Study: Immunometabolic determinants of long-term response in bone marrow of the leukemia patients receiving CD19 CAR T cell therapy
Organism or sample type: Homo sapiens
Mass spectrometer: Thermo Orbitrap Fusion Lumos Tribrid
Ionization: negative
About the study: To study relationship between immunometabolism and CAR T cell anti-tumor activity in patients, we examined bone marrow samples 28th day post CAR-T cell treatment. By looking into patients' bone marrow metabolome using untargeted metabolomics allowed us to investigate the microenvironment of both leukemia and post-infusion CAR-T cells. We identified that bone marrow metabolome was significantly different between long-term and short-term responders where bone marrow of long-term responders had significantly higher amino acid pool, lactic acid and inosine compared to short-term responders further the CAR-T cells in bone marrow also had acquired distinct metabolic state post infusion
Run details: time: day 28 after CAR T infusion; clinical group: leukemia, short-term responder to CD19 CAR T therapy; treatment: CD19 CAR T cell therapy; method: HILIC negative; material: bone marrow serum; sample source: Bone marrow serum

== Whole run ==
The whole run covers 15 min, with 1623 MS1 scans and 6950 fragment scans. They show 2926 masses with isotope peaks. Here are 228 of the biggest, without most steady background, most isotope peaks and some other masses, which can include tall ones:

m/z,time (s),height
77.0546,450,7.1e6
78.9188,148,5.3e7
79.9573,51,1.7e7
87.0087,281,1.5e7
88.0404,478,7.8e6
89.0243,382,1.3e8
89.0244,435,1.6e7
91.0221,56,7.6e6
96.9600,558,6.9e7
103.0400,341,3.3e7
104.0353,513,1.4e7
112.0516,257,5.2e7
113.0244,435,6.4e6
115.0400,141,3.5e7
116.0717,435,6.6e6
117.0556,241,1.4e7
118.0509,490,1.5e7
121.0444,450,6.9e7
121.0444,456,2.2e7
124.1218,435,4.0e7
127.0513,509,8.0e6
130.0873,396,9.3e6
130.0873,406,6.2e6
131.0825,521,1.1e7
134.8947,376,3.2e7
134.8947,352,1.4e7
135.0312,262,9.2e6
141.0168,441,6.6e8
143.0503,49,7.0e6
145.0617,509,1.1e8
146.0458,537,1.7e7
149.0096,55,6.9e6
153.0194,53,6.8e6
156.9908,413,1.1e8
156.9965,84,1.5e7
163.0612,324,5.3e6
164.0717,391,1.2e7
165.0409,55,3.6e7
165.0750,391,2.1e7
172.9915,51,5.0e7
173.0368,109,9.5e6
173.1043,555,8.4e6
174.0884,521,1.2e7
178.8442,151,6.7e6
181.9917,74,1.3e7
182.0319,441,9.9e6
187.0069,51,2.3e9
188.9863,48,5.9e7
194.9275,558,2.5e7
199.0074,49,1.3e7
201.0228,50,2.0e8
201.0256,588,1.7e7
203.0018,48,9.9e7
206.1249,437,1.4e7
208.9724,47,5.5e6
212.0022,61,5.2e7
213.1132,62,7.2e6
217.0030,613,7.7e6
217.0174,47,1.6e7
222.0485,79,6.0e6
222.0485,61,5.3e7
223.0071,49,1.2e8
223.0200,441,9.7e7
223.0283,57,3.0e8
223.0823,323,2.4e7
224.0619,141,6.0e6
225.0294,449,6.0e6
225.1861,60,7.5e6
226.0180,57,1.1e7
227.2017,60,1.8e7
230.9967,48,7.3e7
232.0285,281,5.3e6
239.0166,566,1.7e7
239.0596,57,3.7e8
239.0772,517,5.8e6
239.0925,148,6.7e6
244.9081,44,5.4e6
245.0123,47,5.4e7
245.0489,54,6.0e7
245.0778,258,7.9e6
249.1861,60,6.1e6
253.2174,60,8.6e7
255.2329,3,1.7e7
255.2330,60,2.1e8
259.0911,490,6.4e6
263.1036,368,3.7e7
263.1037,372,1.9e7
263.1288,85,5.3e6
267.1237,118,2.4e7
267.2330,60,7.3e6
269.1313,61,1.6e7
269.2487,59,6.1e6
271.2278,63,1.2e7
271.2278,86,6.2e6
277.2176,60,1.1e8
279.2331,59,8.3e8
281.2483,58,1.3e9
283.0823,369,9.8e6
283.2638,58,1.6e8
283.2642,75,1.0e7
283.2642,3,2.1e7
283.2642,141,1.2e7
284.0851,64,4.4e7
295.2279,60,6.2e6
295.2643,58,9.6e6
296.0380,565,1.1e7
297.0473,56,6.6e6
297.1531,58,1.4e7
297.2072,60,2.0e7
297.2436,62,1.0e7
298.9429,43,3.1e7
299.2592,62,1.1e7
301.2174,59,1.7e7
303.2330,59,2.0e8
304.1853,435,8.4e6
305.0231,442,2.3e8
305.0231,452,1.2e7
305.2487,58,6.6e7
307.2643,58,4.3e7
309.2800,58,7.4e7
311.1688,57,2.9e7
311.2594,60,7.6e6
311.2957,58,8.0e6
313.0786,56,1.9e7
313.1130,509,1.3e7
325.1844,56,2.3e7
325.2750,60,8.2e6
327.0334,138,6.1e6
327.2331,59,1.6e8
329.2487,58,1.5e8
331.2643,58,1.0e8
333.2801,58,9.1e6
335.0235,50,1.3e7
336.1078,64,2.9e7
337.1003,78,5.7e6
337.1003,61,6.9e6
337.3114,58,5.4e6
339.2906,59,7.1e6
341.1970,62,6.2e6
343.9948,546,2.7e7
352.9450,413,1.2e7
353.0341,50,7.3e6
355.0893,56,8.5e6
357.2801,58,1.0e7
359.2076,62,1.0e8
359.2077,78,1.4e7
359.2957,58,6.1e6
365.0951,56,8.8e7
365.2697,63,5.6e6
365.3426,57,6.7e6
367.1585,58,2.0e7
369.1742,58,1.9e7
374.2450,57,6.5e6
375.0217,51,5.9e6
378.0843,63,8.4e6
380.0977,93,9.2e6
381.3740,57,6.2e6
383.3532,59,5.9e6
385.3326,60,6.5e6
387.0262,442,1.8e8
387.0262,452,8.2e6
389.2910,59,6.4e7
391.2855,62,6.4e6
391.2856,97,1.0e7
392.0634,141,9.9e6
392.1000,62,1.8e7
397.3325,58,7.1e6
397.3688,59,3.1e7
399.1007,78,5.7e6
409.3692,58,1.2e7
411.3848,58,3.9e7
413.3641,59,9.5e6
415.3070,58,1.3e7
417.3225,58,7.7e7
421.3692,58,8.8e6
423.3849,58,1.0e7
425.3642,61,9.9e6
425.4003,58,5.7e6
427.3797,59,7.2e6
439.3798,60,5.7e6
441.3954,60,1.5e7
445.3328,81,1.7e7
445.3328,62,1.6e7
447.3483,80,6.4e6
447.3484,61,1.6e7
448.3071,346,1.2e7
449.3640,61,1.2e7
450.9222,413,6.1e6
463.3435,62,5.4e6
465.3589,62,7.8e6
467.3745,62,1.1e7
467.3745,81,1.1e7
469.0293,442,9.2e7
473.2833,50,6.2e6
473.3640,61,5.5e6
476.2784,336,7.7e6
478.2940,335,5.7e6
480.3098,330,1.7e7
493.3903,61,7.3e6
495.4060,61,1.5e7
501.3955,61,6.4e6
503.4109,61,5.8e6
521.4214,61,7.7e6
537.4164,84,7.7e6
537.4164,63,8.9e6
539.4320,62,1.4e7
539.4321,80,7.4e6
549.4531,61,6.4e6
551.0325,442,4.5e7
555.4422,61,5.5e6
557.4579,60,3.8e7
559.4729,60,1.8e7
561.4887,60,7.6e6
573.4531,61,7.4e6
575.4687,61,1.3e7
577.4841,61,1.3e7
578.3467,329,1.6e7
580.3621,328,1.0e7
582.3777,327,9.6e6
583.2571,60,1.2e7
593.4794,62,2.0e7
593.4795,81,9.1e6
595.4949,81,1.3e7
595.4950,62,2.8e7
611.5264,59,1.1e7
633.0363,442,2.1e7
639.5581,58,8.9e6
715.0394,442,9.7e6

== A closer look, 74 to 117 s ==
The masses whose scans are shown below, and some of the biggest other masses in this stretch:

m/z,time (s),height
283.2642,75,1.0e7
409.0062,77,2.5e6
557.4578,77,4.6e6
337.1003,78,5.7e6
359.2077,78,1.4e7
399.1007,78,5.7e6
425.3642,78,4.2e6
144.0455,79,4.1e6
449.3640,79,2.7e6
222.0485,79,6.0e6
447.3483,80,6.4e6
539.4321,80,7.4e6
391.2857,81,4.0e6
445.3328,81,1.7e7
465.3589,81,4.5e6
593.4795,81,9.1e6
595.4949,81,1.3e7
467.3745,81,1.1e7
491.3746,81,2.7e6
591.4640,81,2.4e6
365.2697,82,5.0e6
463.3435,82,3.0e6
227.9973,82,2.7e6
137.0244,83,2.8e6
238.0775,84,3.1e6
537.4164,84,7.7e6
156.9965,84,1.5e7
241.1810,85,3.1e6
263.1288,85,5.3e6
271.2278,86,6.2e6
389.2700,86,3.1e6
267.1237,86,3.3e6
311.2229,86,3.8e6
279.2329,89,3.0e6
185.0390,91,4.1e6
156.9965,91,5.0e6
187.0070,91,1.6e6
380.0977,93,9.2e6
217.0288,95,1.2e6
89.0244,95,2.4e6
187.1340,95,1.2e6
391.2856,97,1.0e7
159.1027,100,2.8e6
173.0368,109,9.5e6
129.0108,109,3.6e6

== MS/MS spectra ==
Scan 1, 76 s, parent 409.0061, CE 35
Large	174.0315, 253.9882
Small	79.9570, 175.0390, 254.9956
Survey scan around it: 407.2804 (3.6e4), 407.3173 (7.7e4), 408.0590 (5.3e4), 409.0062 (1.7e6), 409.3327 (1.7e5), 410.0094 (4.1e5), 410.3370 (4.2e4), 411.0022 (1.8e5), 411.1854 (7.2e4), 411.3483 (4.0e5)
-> Tentative formulas, best first: C17H13O8S2- 0.25.

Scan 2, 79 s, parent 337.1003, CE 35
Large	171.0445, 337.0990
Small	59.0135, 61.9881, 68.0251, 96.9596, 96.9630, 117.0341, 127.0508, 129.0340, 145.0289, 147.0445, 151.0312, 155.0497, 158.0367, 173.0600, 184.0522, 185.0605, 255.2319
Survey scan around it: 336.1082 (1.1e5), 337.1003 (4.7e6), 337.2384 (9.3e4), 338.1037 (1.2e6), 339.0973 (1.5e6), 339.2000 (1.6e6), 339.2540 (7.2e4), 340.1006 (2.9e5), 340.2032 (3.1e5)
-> Ion formula probably C21H18ClO2-.
Peak assignments: 59.0135 C2H3O2-; 117.0341 C8H5O-; 129.0340 C9H5O-; 145.0289 C9H5O2-; 147.0445 C9H7O2-; 151.0312 C9H8Cl-; 158.0367 C10H6O2-•; 171.0445 C11H7O2-; 173.0600 C11H9O2-; 184.0522 C12H8O2-•; 185.0605 C12H9O2-; 337.0990 precursor

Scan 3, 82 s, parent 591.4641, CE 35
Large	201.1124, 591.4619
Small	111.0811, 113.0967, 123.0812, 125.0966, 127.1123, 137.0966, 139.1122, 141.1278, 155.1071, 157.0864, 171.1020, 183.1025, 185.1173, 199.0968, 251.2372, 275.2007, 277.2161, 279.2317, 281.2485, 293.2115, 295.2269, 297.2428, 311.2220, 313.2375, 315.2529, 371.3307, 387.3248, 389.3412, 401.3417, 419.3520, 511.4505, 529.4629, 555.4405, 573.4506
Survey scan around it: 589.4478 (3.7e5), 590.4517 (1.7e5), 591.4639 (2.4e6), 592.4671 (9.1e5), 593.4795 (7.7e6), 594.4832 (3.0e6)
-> The ion is C36H63O6-. Likely class: Fatty Acyls.
Peak assignments: 111.0811 C7H11O-; 125.0966 C8H13O-; 127.1123 C8H15O-; 137.0966 C9H13O-; 139.1122 C9H15O-; 141.1278 C9H17O-; 155.1071 C9H15O2-; 157.0864 C8H13O3-; 171.1020 C9H15O3-; 183.1025 C10H15O3-; 185.1173 C10H17O3-; 199.0968 C10H15O4-; 201.1124 C10H17O4-; 275.2007 C18H27O2-; 277.2161 C18H29O2-; 279.2317 C18H31O2-; 293.2115 C18H29O3-; 295.2269 C18H31O3-; 297.2428 C18H33O3-; 311.2220 C18H31O4-; 313.2375 C18H33O4-; 315.2529 C18H35O4-; 371.3307 C26H43O-; 387.3248 C26H43O2-; 389.3412 C26H45O2-; 401.3417 C27H45O2-; 419.3520 C27H47O3-; 511.4505 C35H59O2- (loss of CH4O4); 555.4405 C36H59O4- (loss of 2 H2O); 573.4506 C36H61O5- (loss of H2O); 591.4619 precursor

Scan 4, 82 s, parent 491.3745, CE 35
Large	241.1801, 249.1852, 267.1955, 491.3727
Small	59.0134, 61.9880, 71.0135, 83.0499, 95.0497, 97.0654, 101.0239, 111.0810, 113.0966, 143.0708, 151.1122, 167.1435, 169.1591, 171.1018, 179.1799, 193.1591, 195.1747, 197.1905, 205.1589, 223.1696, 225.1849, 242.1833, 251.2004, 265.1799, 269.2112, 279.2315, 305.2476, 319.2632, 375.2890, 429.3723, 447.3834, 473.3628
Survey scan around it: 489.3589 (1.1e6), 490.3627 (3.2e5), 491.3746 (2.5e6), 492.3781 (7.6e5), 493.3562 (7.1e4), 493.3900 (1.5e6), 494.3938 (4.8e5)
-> The ion is C30H51O5-.
Peak assignments: 59.0134 C2H3O2-; 71.0135 C3H3O2-; 83.0499 C5H7O-; 95.0497 C6H7O-; 97.0654 C6H9O-; 101.0239 C4H5O3-; 113.0966 C7H13O-; 143.0708 C7H11O3-; 151.1122 C10H15O-; 167.1435 C11H19O-; 179.1799 C13H23-; 193.1591 C13H21O-; 195.1747 C13H23O-; 197.1905 C13H25O-; 205.1589 C14H21O-; 223.1696 C14H23O2-; 241.1801 C14H25O3-; 249.1852 C16H25O2-; 265.1799 C16H25O3-; 267.1955 C16H27O3-; 269.2112 C16H29O3-; 279.2315 C18H31O2-; 305.2476 C20H33O2-; 319.2632 C21H35O2-; 375.2890 C24H39O3-; 429.3723 C29H49O2- (loss of CH2O3); 447.3834 C29H51O3- (loss of CO2); 491.3727 precursor

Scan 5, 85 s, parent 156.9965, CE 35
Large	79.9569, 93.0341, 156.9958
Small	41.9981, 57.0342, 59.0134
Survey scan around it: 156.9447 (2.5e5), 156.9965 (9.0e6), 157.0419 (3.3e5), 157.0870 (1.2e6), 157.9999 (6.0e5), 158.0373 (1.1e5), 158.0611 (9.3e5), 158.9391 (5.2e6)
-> [M-H]- of C6H6O3S, probably Benzenesulfonic acid, O=S(=O)(O)c1ccccc1.
Candidates for C6H6O3S [M-H]-, with the chance of each: Benzenesulfonic acid, O=S(=O)(O)c1ccccc1 (0.76); not listed (0.24)
Peak assignments: 59.0134 C2H3O2- (loss of C4H2OS); 93.0341 C6H5O- (loss of O2S); 156.9958 precursor

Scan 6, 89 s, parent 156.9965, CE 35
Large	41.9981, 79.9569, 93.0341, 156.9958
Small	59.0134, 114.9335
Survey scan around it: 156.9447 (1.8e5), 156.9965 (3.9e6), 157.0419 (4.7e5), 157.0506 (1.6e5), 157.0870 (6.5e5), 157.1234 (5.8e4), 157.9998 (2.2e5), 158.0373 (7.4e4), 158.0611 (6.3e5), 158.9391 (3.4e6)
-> The ion is C6H5O3S-.
Peak assignments: 59.0134 C2H3O2- (loss of C4H2OS); 93.0341 C6H5O- (loss of O2S); 156.9958 precursor

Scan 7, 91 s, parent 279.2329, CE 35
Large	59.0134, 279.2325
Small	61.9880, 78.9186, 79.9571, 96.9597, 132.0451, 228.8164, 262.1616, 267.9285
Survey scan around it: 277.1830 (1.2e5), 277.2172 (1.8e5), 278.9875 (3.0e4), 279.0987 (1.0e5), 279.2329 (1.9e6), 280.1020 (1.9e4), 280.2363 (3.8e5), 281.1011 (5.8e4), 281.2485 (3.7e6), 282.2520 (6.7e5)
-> The ion is C18H31O2-.
Peak assignments: 59.0134 C2H3O2-; 279.2325 precursor

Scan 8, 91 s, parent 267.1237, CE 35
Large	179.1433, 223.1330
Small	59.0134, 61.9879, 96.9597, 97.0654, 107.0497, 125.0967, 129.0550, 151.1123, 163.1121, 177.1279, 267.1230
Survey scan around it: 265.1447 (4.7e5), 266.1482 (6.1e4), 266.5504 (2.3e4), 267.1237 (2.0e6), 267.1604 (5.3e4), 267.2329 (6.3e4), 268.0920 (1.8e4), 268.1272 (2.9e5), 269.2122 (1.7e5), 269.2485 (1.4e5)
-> The ion is C14H19O5-.
Peak assignments: 59.0134 C2H3O2-; 107.0497 C7H7O-; 125.0967 C8H13O-; 129.0550 C6H9O3-; 163.1121 C11H15O-; 177.1279 C12H17O- (loss of C2H2O4); 179.1433 C12H19O- (loss of C2O4); 223.1330 C13H19O3- (loss of CO2); 267.1230 precursor

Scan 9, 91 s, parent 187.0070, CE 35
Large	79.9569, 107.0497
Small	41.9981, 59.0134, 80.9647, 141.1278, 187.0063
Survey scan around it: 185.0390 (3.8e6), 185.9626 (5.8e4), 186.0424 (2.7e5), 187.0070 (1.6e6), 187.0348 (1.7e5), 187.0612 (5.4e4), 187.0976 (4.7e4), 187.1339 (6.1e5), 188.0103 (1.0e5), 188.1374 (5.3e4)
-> Ion C7H7O4S-, likely [M-H]- of C7H8O4S; structure open. Likely class: Organic sulfuric acids and derivatives.
Candidates for C7H8O4S [M-H]-, with the chance of each: p-Cresol sulfate, Cc1ccc(OS(=O)(=O)O)cc1 (0.47); o-cresol sulfate, Cc1ccccc1OS(=O)(=O)O (0.05); not listed (0.48)
Peak assignments: 59.0134 C2H3O2-; 80.9647 HO3S-; 107.0497 C7H7O- (loss of SO3); 187.0063 precursor

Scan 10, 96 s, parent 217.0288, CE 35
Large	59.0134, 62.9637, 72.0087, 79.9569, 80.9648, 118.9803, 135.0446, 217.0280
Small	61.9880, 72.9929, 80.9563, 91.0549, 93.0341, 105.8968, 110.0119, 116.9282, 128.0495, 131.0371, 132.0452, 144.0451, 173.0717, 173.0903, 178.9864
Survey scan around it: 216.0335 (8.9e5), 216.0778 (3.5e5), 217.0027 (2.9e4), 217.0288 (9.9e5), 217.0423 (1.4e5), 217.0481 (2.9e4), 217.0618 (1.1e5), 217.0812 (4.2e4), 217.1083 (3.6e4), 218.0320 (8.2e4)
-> Ion formula probably C7H9N2O4S-.
Peak assignments: 59.0134 C2H3O2-; 72.0087 C2H2NO2-; 72.9929 C2HO3-; 80.9648 HO3S-; 91.0549 C7H7-; 93.0341 C6H5O-; 110.0119 C4H2N2O2-•; 118.9803 C3H3O3S- (loss of C4H6N2O); 217.0280 precursor

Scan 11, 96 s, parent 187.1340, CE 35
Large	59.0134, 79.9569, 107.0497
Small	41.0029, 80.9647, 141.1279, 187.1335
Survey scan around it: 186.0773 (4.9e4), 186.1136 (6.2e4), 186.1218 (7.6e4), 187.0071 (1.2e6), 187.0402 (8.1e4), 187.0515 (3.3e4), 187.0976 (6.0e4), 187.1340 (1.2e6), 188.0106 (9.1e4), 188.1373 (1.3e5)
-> The ion is C10H19O3-.
Peak assignments: 41.0029 C2HO-; 59.0134 C2H3O2-; 107.0497 C7H7O-; 141.1279 C9H17O- (loss of CH2O2); 187.1335 precursor

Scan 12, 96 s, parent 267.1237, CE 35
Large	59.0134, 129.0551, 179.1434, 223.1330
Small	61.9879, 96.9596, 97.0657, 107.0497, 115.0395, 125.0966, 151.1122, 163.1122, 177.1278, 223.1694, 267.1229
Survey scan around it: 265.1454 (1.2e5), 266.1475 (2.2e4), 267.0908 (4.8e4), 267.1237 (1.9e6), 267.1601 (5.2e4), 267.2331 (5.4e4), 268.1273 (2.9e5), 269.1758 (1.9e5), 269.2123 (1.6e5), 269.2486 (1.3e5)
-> Ion C14H19O5-, likely [M-H]- of C14H20O5; structure open.
Candidates for C14H20O5 [M-H]-, with the chance of each: CCCCCc1oc(CCC(=O)O)c(C(=O)O)c1C (0.43); 2-(2-carboxyethyl)-4,5-dipropylfuran-3-carboxylic acid, CCCc1oc(CCC(=O)O)c(C(=O)O)c1CCC (0.04); not listed (0.53)
Peak assignments: 59.0134 C2H3O2-; 107.0497 C7H7O-; 115.0395 C5H7O3-; 129.0551 C6H9O3-; 163.1122 C11H15O-; 177.1278 C12H17O- (loss of C2H2O4); 179.1434 C12H19O- (loss of C2O4); 223.1330 C13H19O3- (loss of CO2); 267.1229 precursor

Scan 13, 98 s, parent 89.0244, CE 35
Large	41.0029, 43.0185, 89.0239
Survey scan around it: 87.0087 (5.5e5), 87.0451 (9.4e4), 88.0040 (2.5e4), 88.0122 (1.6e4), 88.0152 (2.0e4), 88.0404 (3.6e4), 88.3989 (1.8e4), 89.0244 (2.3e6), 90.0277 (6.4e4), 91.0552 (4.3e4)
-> The ion is C3H5O3-.
Peak assignments: 41.0029 C2HO- (loss of CH4O2); 43.0185 C2H3O- (loss of CH2O2); 89.0239 precursor

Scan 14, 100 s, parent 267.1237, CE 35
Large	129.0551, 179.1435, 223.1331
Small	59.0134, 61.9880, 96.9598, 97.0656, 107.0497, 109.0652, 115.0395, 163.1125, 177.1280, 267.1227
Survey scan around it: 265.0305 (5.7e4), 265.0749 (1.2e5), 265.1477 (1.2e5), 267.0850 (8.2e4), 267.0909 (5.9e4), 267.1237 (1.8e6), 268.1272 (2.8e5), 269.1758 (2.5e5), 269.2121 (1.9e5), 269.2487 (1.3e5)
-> Ion C14H19O5-, likely [M-H]- of C14H20O5; structure open.
Candidates for C14H20O5 [M-H]-, with the chance of each: CCCCCc1oc(CCC(=O)O)c(C(=O)O)c1C (0.43); 2-(2-carboxyethyl)-4,5-dipropylfuran-3-carboxylic acid, CCCc1oc(CCC(=O)O)c(C(=O)O)c1CCC (0.04); not listed (0.53)
Peak assignments: 59.0134 C2H3O2-; 107.0497 C7H7O-; 115.0395 C5H7O3-; 129.0551 C6H9O3-; 163.1125 C11H15O-; 177.1280 C12H17O- (loss of C2H2O4); 179.1435 C12H19O- (loss of C2O4); 223.1331 C13H19O3- (loss of CO2); 267.1227 precursor

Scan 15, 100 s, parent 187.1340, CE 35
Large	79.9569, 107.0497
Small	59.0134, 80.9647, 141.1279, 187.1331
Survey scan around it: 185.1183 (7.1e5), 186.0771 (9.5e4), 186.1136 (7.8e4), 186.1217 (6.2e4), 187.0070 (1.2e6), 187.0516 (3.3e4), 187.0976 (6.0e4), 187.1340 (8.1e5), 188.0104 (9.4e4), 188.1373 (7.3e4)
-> The ion is C10H19O3-.
Peak assignments: 59.0134 C2H3O2-; 107.0497 C7H7O-; 141.1279 C9H17O- (loss of CH2O2); 187.1331 precursor

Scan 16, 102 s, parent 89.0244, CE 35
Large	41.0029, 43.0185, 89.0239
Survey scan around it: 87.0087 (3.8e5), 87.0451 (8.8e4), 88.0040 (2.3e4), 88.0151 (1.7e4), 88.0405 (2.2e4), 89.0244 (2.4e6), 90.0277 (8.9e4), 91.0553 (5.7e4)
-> The ion is C3H5O3-.
Peak assignments: 41.0029 C2HO- (loss of CH4O2); 43.0185 C2H3O- (loss of CH2O2); 89.0239 precursor

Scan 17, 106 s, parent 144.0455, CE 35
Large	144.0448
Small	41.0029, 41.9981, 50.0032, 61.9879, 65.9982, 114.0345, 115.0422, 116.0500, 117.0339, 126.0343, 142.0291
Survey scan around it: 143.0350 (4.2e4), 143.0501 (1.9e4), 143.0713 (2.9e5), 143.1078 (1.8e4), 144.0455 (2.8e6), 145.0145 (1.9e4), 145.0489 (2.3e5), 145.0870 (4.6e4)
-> The ion is C9H6NO-.
Peak assignments: 41.0029 C2HO-; 41.9981 CNO-; 50.0032 C3N- (loss of C6H6O); 65.9982 C3NO- (loss of C6H6); 115.0422 C8H5N-•; 116.0500 C8H6N- (loss of CO); 117.0339 C8H5O- (loss of HCN); 144.0448 precursor

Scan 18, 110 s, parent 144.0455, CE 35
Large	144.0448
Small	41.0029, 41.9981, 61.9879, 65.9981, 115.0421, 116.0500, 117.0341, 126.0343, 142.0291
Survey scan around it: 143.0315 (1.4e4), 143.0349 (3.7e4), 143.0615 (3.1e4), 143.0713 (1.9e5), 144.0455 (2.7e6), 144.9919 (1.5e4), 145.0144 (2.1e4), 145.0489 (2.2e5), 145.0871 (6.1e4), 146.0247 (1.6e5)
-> The ion is C9H6NO-.
Peak assignments: 41.0029 C2HO-; 41.9981 CNO-; 65.9981 C3NO- (loss of C6H6); 115.0421 C8H5N-•; 116.0500 C8H6N- (loss of CO); 117.0341 C8H5O- (loss of HCN); 144.0448 precursor

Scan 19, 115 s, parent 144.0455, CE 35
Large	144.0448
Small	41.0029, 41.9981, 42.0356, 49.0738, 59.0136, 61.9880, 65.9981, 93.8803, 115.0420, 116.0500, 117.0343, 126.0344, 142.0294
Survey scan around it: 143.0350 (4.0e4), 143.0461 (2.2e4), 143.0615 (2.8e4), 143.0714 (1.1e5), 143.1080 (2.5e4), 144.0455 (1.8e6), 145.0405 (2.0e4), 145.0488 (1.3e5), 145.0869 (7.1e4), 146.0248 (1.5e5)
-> The ion is C9H6NO-.
Peak assignments: 41.0029 C2HO-; 41.9981 CNO-; 65.9981 C3NO- (loss of C6H6); 115.0420 C8H5N-•; 116.0500 C8H6N- (loss of CO); 117.0343 C8H5O- (loss of HCN); 144.0448 precursor

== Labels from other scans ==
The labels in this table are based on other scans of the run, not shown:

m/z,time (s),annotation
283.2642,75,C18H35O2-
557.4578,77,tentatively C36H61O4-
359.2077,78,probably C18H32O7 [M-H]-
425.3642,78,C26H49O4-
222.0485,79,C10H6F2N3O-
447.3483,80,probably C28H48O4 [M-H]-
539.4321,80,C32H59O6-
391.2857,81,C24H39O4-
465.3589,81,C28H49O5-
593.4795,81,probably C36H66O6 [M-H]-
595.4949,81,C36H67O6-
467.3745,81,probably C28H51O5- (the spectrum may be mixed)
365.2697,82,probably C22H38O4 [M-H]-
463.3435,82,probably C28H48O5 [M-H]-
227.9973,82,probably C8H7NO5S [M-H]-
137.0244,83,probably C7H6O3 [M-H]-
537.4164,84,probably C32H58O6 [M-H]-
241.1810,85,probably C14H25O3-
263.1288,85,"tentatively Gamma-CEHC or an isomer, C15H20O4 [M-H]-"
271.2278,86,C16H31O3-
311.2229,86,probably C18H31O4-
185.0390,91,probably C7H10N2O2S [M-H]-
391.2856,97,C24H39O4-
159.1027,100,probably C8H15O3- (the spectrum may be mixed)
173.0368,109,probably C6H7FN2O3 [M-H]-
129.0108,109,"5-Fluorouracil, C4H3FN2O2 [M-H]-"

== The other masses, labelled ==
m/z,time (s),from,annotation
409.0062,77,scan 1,not assigned
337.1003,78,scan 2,tentatively C21H18ClO2-
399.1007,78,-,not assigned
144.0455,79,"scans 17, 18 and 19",C9H6NO-
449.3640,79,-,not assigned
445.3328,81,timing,probably [M-H-H2O]- of the molecule that gives 463.3435 (C28H48O5)
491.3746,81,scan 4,C30H51O5-
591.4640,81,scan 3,C36H63O6-
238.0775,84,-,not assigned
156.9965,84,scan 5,"likely Benzenesulfonic acid, C6H6O3S [M-H]-, usually a lab contaminant"
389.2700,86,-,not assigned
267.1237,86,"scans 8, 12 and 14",probably C14H20O5 [M-H]-
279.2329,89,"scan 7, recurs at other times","C18H31O2- (perhaps background, or a peak's tail)"
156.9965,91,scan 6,C6H5O3S-
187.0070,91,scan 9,probably C7H8O4S [M-H]-
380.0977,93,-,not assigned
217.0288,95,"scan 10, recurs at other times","tentatively C7H9N2O4S- (perhaps background, or a peak's tail)"
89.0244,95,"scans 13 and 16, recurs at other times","C3H5O3- (perhaps background, or a peak's tail)"
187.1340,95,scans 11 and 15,C10H19O3-

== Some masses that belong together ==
- At 82 s, 2 masses probably come from one molecule, C28H48O5: 463.3435 [M-H]- and 445.3328 [M-H-H2O]-.